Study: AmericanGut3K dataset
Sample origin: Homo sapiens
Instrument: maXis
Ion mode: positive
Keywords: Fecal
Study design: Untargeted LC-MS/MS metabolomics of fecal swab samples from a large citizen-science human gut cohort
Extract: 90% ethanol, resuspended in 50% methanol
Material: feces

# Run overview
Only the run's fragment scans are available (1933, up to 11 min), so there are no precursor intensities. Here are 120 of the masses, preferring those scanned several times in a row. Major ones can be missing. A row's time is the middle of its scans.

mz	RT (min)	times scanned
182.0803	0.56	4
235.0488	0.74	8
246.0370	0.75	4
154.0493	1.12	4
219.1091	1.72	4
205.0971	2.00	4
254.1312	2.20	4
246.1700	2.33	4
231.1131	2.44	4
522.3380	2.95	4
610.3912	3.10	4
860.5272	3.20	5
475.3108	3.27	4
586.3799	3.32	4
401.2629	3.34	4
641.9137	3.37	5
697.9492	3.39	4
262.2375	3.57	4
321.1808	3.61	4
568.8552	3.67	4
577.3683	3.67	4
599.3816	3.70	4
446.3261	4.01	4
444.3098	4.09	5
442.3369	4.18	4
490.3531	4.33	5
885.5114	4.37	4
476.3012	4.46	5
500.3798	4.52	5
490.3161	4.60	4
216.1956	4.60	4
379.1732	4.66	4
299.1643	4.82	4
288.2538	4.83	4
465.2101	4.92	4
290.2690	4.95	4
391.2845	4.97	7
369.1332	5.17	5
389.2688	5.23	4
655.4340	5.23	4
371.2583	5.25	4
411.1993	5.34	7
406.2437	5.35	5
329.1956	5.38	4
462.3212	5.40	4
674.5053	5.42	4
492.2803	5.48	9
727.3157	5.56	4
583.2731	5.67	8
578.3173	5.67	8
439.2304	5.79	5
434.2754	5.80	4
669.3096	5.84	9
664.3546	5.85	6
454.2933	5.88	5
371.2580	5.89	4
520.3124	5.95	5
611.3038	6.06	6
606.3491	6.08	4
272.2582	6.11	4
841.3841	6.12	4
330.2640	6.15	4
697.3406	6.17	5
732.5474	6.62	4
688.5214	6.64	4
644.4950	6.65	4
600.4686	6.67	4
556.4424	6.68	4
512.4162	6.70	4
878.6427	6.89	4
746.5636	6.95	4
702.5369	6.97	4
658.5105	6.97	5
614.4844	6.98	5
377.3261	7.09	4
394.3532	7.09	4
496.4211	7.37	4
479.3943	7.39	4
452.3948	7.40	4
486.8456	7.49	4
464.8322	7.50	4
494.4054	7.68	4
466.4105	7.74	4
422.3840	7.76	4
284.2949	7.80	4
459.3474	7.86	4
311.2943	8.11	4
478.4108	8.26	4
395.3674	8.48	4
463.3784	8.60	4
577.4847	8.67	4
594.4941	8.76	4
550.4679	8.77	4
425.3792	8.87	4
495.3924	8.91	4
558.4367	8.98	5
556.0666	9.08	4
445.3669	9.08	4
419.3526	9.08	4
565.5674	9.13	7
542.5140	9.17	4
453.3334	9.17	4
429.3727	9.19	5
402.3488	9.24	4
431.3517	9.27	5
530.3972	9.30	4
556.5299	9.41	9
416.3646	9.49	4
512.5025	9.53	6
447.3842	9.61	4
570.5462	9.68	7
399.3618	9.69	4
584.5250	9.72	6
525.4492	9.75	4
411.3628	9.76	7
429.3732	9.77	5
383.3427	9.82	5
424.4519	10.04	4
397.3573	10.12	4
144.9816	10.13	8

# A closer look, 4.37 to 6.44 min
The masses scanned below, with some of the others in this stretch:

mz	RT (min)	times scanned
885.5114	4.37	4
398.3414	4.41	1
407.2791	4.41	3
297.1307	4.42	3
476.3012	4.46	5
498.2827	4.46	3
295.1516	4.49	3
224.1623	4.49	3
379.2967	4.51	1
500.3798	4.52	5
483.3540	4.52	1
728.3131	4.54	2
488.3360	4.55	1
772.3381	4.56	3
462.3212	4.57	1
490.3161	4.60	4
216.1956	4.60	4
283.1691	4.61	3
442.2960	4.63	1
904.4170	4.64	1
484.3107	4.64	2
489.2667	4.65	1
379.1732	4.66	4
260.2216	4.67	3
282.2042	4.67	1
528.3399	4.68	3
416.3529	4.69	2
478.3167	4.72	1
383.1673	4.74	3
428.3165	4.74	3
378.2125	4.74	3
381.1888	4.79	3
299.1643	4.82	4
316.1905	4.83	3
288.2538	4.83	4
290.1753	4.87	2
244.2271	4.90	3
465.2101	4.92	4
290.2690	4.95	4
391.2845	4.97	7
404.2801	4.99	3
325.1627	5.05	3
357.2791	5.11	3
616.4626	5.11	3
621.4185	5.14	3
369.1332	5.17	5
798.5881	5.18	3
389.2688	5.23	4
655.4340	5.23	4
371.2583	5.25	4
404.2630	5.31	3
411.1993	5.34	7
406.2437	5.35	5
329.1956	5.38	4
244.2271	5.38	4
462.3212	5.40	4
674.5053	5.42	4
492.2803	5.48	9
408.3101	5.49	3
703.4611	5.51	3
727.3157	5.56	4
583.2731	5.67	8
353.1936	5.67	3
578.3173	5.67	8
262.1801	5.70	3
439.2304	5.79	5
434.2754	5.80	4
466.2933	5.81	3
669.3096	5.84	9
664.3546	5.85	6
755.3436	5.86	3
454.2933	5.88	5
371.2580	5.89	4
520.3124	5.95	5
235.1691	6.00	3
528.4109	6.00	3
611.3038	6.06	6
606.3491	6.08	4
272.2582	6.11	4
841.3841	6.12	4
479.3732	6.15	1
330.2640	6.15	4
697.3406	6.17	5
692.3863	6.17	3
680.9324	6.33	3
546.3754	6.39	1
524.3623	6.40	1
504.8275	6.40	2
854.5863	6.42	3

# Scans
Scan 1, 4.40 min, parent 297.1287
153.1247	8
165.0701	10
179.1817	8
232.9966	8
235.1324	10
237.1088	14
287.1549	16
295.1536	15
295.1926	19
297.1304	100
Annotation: Best ion formula, uncertain: C13H22NaO6+. This scan alone may not settle the call.

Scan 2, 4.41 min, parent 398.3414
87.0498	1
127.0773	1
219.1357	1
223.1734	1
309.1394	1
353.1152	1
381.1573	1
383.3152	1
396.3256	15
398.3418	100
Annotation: Best ion formula, uncertain: C27H44NO+.

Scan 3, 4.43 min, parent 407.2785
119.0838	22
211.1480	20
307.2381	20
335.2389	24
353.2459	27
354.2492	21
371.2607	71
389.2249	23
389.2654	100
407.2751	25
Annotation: Ion formula C24H39O5+; adduct and structure open.

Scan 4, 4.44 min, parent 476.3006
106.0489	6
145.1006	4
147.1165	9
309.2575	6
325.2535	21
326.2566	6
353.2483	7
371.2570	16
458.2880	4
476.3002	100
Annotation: Ion C27H42NO6+, likely [M+H]+ of C27H41NO6; structure open. Class: Steroids and steroid derivatives.
Peak formulas, by exact mass: 106.0489 = C3H8NO3+ | 145.1006 = C11H13+ | 147.1165 = C11H15+ | 309.2575 = C23H33+ | 325.2535 = C23H33O+ | 353.2483 = C24H33O2+ | 371.2570 = C24H35O3+ | 458.2880 = C27H40NO5+ (H2O lost) | 476.3002 = C27H42NO6+ (precursor)

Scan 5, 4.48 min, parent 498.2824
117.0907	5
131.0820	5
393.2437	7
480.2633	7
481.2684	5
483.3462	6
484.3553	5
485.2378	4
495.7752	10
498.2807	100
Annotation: Elutes with scan 4, and together they fit one molecule, C27H41NO6, as [M+H]+ there and [M+Na]+ here. The ion is then C27H41NNaO6+.

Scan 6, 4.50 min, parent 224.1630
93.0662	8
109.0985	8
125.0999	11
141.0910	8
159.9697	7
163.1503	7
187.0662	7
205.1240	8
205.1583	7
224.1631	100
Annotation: Best ion formula, uncertain: C11H23NNaO2+. This ion alone may not settle the call.

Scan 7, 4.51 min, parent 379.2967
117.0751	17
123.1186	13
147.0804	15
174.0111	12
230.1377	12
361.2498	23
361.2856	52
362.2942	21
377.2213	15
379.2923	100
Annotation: Best ion formula, uncertain: C22H39N2O3+. This scan alone may not settle the call.

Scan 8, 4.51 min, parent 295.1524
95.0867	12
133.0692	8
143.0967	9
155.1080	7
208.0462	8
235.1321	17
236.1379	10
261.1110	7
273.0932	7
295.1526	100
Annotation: Best ion formula, uncertain: C14H24NaO5+. This scan alone may not settle the call.

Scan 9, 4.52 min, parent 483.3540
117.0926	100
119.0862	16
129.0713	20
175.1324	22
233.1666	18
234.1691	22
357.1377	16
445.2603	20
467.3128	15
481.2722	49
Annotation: Best ion formula, uncertain: C24H51O9+. Much of the strong signal is not assigned to this ion.

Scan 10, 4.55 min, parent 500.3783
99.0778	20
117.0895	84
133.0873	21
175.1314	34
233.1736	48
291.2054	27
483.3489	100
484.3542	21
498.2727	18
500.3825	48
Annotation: Best ion formula, uncertain: C24H54NO9+.

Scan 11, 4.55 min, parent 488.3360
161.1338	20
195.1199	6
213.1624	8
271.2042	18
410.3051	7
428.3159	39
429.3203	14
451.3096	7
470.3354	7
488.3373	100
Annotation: Best ion formula, uncertain: C29H46NO5+. Class: Steroids and steroid derivatives.
Peak formulas, by exact mass: 213.1624 = C16H21+ | 271.2042 = C19H27O+ | 410.3051 = C27H40NO2+ (C2H6O3 lost) | 428.3159 = C27H42NO3+ (C2H4O2 lost) | 451.3096 = C29H41NO3+• | 488.3373 = C29H46NO5+ (precursor)

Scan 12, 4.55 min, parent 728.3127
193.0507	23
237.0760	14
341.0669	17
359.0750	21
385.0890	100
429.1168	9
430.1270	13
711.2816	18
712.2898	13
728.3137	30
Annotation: Best ion formula, uncertain: C34H50NO16+. This ion alone may not settle the call.
Peak formulas, by exact mass: 193.0507 = C13H7NO+• | 237.0760 = C12H13O5+ | 359.0750 = C18H15O8+ | 385.0890 = C20H17O8+ | 430.1270 = C22H22O9+• | 711.2816 = C34H47O16+ (NH3 lost) | 712.2898 = C34H48O16+• | 728.3137 = C34H50NO16+ (precursor)

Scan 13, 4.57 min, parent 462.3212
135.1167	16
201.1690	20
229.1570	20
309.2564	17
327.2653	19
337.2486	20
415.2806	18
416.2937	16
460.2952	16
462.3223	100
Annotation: Ion formula C27H44NO5+; adduct and structure open. This scan alone may not settle the call.

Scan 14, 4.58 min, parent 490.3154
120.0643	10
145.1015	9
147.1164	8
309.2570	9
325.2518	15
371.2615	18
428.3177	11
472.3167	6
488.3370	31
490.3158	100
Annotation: Ion formula C28H44NO6+; adduct and structure open. Class: Steroids and steroid derivatives.
Peak formulas, by exact mass: 120.0643 = C4H10NO3+ | 145.1015 = C11H13+ | 147.1164 = C11H15+ | 309.2570 = C23H33+ | 325.2518 = C23H33O+ | 371.2615 = C27H33N+• | 428.3177 = C27H42NO3+ (CH2O3 lost) | 490.3158 = C28H44NO6+ (precursor)

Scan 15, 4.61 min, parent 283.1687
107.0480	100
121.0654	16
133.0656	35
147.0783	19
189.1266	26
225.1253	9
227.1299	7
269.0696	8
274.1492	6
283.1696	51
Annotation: Ion C19H23O2+, likely [M+H]+ of C19H22O2; structure open.
Peak formulas, by exact mass: 107.0480 = C7H7O+ | 121.0654 = C8H9O+ | 133.0656 = C9H9O+ | 189.1266 = C13H17O+ (C6H6O lost) | 283.1696 = C19H23O2+ (precursor)

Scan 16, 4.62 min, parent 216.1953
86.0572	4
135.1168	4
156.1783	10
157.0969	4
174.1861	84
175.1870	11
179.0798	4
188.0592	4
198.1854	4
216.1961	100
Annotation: Ion formula C12H26NO2+; adduct and structure open. This scan alone may not settle the call.

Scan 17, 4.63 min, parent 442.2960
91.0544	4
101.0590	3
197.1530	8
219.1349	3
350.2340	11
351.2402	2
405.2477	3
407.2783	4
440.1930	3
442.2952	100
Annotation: Best ion formula, uncertain: C27H40NO4+.

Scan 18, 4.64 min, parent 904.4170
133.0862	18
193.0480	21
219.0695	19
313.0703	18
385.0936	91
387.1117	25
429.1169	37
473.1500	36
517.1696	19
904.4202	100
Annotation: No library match. Formula: undetermined. Low-mass fragments fit 133.0862 C6H13O3+.

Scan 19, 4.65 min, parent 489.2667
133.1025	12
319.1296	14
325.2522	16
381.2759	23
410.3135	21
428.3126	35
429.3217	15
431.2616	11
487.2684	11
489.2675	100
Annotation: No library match. Formula: undetermined.

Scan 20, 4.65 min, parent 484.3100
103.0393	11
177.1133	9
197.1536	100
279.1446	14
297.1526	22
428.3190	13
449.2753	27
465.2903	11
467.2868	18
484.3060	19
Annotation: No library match. Formula: undetermined. Low-mass fragments fit 103.0393 C4H7O3+.

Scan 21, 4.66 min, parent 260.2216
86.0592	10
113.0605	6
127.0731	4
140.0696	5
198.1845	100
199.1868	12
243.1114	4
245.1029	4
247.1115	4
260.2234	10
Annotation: [M+H]+ of C14H29NO3, probably N,N-bis(2-hydroxyethyl)decanamide, CCCCCCCCCC(=O)N(CCO)CCO. Class: Fatty Acyls. This scan alone may not settle the call.
Chance of each structure for C14H29NO3 [M+H]+: 0.70 N,N-bis(2-hydroxyethyl)decanamide, CCCCCCCCCC(=O)N(CCO)CCO | 0.30 other
Peak formulas, by exact mass: 86.0592 = C4H8NO+ | 113.0605 = C6H9O2+ | 198.1845 = C12H24NO+ (C2H6O2 lost) | 260.2234 = C14H30NO3+ (precursor)

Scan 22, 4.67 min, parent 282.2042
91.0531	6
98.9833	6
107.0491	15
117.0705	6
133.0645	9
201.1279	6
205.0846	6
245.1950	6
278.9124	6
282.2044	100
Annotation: Appears at about the same time as scan 21, and together they fit one molecule, C14H29NO3, as [M+H]+ there and [M+Na]+ here. The ion is then C14H29NNaO3+.

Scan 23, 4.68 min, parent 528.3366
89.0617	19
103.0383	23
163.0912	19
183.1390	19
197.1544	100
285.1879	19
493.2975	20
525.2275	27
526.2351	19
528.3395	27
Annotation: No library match. Formula: undetermined. Neutral losses: H2O + NH3 to 493.2975. Low-mass fragments fit 103.0383 C4H7O3+.

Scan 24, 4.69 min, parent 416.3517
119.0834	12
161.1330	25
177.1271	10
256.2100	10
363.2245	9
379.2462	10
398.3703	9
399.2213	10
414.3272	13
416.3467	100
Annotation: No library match. Formula: undetermined. Low-mass fragments fit 161.1330 C12H17+.

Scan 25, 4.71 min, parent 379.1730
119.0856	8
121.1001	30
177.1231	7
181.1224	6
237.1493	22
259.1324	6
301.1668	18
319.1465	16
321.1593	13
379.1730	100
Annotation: Ion formula C18H28NaO7+; adduct and structure open. This scan alone may not settle the call.

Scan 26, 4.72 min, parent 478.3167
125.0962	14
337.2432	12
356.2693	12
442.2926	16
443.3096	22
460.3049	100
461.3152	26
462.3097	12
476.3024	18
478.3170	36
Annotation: Ion formula C27H44NO6+; adduct and structure open.
Chance of each structure for C27H43NO6 [M+H]+: 0.15 Pingbeimine C, CC1CCC2N(C1)CC1C(C(O)CC3(O)C1CC1C3C(O)C(=O)C3CC(O)CCC31C)C2(C)O | 0.05 CC(C)(O)CCC(O)C(C)(O)C1CC=C2C3=CC(=NO)C4CC(O)C(O)CC4(C)C3CCC21C | 0.80 other
Peak formulas, by exact mass: 125.0962 = C8H13O+ | 356.2693 = C24H36O2+• | 442.2926 = C27H40NO4+ (2 H2O lost) | 460.3049 = C27H42NO5+ (H2O lost) | 461.3152 = C27H43NO5+• | 478.3170 = C27H44NO6+ (precursor)

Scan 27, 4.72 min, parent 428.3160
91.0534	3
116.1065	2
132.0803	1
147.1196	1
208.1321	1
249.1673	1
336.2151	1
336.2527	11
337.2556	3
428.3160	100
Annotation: Best ion formula, uncertain: C27H42NO3+.
Peak formulas, by exact mass: 91.0534 = C7H7+ | 116.1065 = C6H14NO+ | 132.0803 = C9H10N+ | 208.1321 = C12H18NO2+ | 336.2527 = C20H34NO3+ (C7H8 lost) | 428.3160 = C27H42NO3+ (precursor)

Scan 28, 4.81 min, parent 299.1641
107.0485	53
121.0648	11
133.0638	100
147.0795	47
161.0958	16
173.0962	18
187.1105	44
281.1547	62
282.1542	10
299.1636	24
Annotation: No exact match. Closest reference: Enterodiol, OCC(Cc1cccc(O)c1)C(CO)Cc1cccc(O)c1 ([M+H-H2O]+ 285.1485), shifted by +14.0157 (+CH2). Ion formula C19H23O3+. Treat the relationship as a lead only.
Peak formulas, by exact mass: 107.0485 = C7H7O+ | 121.0648 = C8H9O+ | 133.0638 = C9H9O+ | 147.0795 = C10H11O+ | 161.0958 = C11H13O+ | 173.0962 = C12H13O+ | 187.1105 = C13H15O+ | 281.1547 = C19H21O2+ (H2O lost) | 299.1636 = C19H23O3+ (precursor)

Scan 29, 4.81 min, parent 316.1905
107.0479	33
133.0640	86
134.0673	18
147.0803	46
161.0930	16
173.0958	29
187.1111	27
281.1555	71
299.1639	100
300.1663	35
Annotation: Ion C19H26NO3+, likely [M+NH4]+ of C19H22O3; structure open.
Chance of each structure for C19H22O3 [M+NH4]+: 0.45 1,7-bis(3-hydroxyphenyl)heptan-3-one, O=C(CCCCc1cccc(O)c1)CCc1cccc(O)c1 | 0.04 1,7-bis(3-hydroxyphenyl)heptan-4-one, O=C(CCCc1cccc(O)c1)CCCc1cccc(O)c1 | 0.51 other
Peak formulas, by exact mass: 107.0479 = C7H7O+ | 133.0640 = C9H9O+ | 147.0803 = C10H11O+ | 173.0958 = C12H13O+ | 187.1111 = C13H15O+ | 299.1639 = C19H23O3+ (NH3 lost)

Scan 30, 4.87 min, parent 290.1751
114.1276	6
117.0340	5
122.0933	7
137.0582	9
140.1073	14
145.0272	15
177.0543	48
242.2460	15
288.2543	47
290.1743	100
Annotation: Ion formula C17H24NO3+; adduct and structure open.
Peak formulas, by exact mass: 114.1276 = C7H16N+ | 117.0340 = C8H5O+ | 140.1073 = C8H14NO+ | 145.0272 = C9H5O2+ | 177.0543 = C10H9O3+ | 290.1743 = C17H24NO3+ (precursor)

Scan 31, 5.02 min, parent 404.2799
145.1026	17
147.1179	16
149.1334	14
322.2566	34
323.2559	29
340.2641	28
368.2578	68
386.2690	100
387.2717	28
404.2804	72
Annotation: Ion formula C24H38NO4+; adduct and structure open.
Peak formulas, by exact mass: 323.2559 = C20H35O3+ (C4H3NO lost) | 340.2641 = C23H34NO+ (CH2O2 + H2O lost) | 368.2578 = C24H34NO2+ (2 H2O lost) | 386.2690 = C24H36NO3+ (H2O lost) | 404.2804 = C24H38NO4+ (precursor)

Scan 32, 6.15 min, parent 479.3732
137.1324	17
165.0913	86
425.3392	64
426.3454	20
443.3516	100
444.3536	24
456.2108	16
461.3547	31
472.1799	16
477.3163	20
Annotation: Ion formula C29H51O5+; adduct and structure open.
Peak formulas, by exact mass: 137.1324 = C10H17+ | 165.0913 = C10H13O2+ | 425.3392 = C29H45O2+ (3 H2O lost) | 443.3516 = C29H47O3+ (2 H2O lost)

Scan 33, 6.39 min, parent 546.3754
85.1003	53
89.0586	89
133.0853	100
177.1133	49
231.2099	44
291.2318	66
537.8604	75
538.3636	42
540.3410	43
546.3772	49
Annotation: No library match. Formula: undetermined. Low-mass fragments fit 89.0586 C4H9O2+, 85.1003 C6H13+.

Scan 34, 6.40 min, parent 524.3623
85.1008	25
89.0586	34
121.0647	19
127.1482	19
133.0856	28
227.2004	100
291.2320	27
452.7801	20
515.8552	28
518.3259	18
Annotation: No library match. Formula: undetermined. Low-mass fragments fit 127.1482 C9H19+, 89.0586 C4H9O2+, 85.1008 C6H13+.

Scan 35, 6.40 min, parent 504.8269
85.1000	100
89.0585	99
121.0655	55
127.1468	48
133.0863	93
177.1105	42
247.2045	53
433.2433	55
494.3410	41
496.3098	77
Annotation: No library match. Formula: undetermined. Low-mass fragments fit 133.0863 C6H13O3+, 121.0655 C8H9O+, 89.0585 C4H9O2+, 85.1000 C6H13+.

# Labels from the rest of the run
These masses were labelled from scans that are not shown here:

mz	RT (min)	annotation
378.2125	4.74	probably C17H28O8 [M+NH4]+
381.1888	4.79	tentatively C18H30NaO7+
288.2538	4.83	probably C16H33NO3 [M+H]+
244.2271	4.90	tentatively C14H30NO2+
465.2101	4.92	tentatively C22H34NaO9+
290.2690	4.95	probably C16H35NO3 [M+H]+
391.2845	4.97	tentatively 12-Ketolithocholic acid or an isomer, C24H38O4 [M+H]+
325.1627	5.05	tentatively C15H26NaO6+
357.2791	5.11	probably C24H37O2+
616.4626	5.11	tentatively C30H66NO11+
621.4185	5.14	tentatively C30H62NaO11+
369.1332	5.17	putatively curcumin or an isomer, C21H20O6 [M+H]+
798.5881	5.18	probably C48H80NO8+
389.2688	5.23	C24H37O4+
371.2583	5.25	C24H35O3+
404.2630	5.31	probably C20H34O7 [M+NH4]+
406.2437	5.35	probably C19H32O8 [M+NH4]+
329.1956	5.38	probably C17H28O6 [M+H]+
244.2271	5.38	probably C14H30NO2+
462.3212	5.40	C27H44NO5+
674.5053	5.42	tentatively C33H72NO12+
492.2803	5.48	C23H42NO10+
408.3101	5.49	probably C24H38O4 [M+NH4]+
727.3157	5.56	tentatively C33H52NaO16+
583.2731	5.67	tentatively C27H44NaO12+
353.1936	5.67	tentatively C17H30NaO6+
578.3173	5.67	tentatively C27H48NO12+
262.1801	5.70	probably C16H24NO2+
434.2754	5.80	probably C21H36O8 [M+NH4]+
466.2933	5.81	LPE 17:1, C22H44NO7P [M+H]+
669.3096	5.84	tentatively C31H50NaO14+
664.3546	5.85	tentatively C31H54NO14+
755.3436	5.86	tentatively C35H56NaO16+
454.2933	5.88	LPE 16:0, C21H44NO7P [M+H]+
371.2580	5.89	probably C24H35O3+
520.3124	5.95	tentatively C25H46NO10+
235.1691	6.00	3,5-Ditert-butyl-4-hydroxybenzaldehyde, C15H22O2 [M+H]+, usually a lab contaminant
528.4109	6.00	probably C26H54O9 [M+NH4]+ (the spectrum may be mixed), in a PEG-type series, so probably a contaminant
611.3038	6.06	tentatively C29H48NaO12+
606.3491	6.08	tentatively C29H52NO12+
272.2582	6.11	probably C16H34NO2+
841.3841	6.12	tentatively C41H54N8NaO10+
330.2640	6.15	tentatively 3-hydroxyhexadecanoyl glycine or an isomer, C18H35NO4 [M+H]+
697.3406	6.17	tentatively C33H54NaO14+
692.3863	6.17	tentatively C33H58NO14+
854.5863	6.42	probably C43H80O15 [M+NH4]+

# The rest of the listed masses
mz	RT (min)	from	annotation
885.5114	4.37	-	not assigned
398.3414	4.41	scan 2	tentatively C27H44NO+
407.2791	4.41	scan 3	probably C24H39O5+
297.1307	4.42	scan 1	tentatively C13H22NaO6+
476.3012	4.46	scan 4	probably C27H41NO6 [M+H]+
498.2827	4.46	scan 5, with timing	probably [M+Na]+ of the molecule that gives 476.3012 (C27H41NO6)
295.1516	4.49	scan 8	tentatively C14H24NaO5+
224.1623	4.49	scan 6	tentatively C11H23NNaO2+
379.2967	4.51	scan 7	tentatively C22H39N2O3+
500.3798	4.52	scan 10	tentatively C24H54NO9+
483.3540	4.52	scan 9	tentatively C24H51O9+ (the spectrum may be mixed)
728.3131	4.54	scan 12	tentatively C34H50NO16+, in a PEG-type series, so probably a contaminant
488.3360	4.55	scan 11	tentatively C29H46NO5+
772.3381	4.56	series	probably a PEG-type polymer or detergent, one of a series with steps of C2H4O
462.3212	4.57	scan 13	probably C27H44NO5+
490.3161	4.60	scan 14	C28H44NO6+
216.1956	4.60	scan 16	probably C12H26NO2+
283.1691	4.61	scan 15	probably C19H22O2 [M+H]+
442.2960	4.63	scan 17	tentatively C27H40NO4+
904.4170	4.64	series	probably a PEG-type polymer or detergent, one of a series with steps of C2H4O
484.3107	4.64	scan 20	not assigned
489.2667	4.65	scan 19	not assigned
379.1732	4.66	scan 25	probably C18H28NaO7+
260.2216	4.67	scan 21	likely N,N-bis(2-hydroxyethyl)decanamide, C14H29NO3 [M+H]+, usually a lab contaminant
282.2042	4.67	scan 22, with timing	probably [M+Na]+ of the molecule that gives 260.2216 (likely N,N-bis(2-hydroxyethyl)decanamide), usually a lab contaminant
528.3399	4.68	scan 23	not assigned
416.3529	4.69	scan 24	not assigned
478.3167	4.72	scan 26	C27H44NO6+
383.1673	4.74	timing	probably [M+Na]+ of the molecule that gives 378.2125 (C17H28O8)
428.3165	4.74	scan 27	tentatively C27H42NO3+
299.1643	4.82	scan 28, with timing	probably [M+H]+ of the molecule that gives 316.1905 (C19H22O3)
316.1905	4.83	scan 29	probably C19H22O3 [M+NH4]+
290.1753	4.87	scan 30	C17H24NO3+
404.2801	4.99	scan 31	C24H38NO4+
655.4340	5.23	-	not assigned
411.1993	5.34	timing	probably [M+Na]+ of the molecule that gives 406.2437 (C19H32O8)
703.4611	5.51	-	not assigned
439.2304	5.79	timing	probably [M+Na]+ of the molecule that gives 434.2754 (C21H36O8)
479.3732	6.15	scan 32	C29H51O5+
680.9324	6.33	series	probably a PEG-type polymer or detergent, one of a series with steps of C2H4O
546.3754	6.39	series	probably a PEG-type polymer or detergent, one of a series with steps of C2H4O
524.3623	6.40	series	probably a PEG-type polymer or detergent, one of a series with steps of C2H4O
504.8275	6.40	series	probably a PEG-type polymer or detergent, one of a series with steps of C2H4O

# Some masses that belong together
- At 4.46 min, 2 masses probably come from one molecule, C27H41NO6: 476.3012 [M+H]+ and 498.2827 [M+Na]+.
- At 4.67 min, 2 masses probably come from one molecule, likely N,N-bis(2-hydroxyethyl)decanamide (C14H29NO3), usually a lab contaminant: 260.2216 [M+H]+ and 282.2042 [M+Na]+.
- At 4.74 min, 2 masses probably come from one molecule, C17H28O8: 378.2125 [M+NH4]+ and 383.1673 [M+Na]+.
- At 4.83 min, 2 masses probably come from one molecule, C19H22O3: 316.1905 [M+NH4]+ and 299.1643 [M+H]+.
- At 5.35 min, 2 masses probably come from one molecule, C19H32O8: 406.2437 [M+NH4]+ and 411.1993 [M+Na]+.
- At 5.80 min, 2 masses probably come from one molecule, C21H36O8: 434.2754 [M+NH4]+ and 439.2304 [M+Na]+.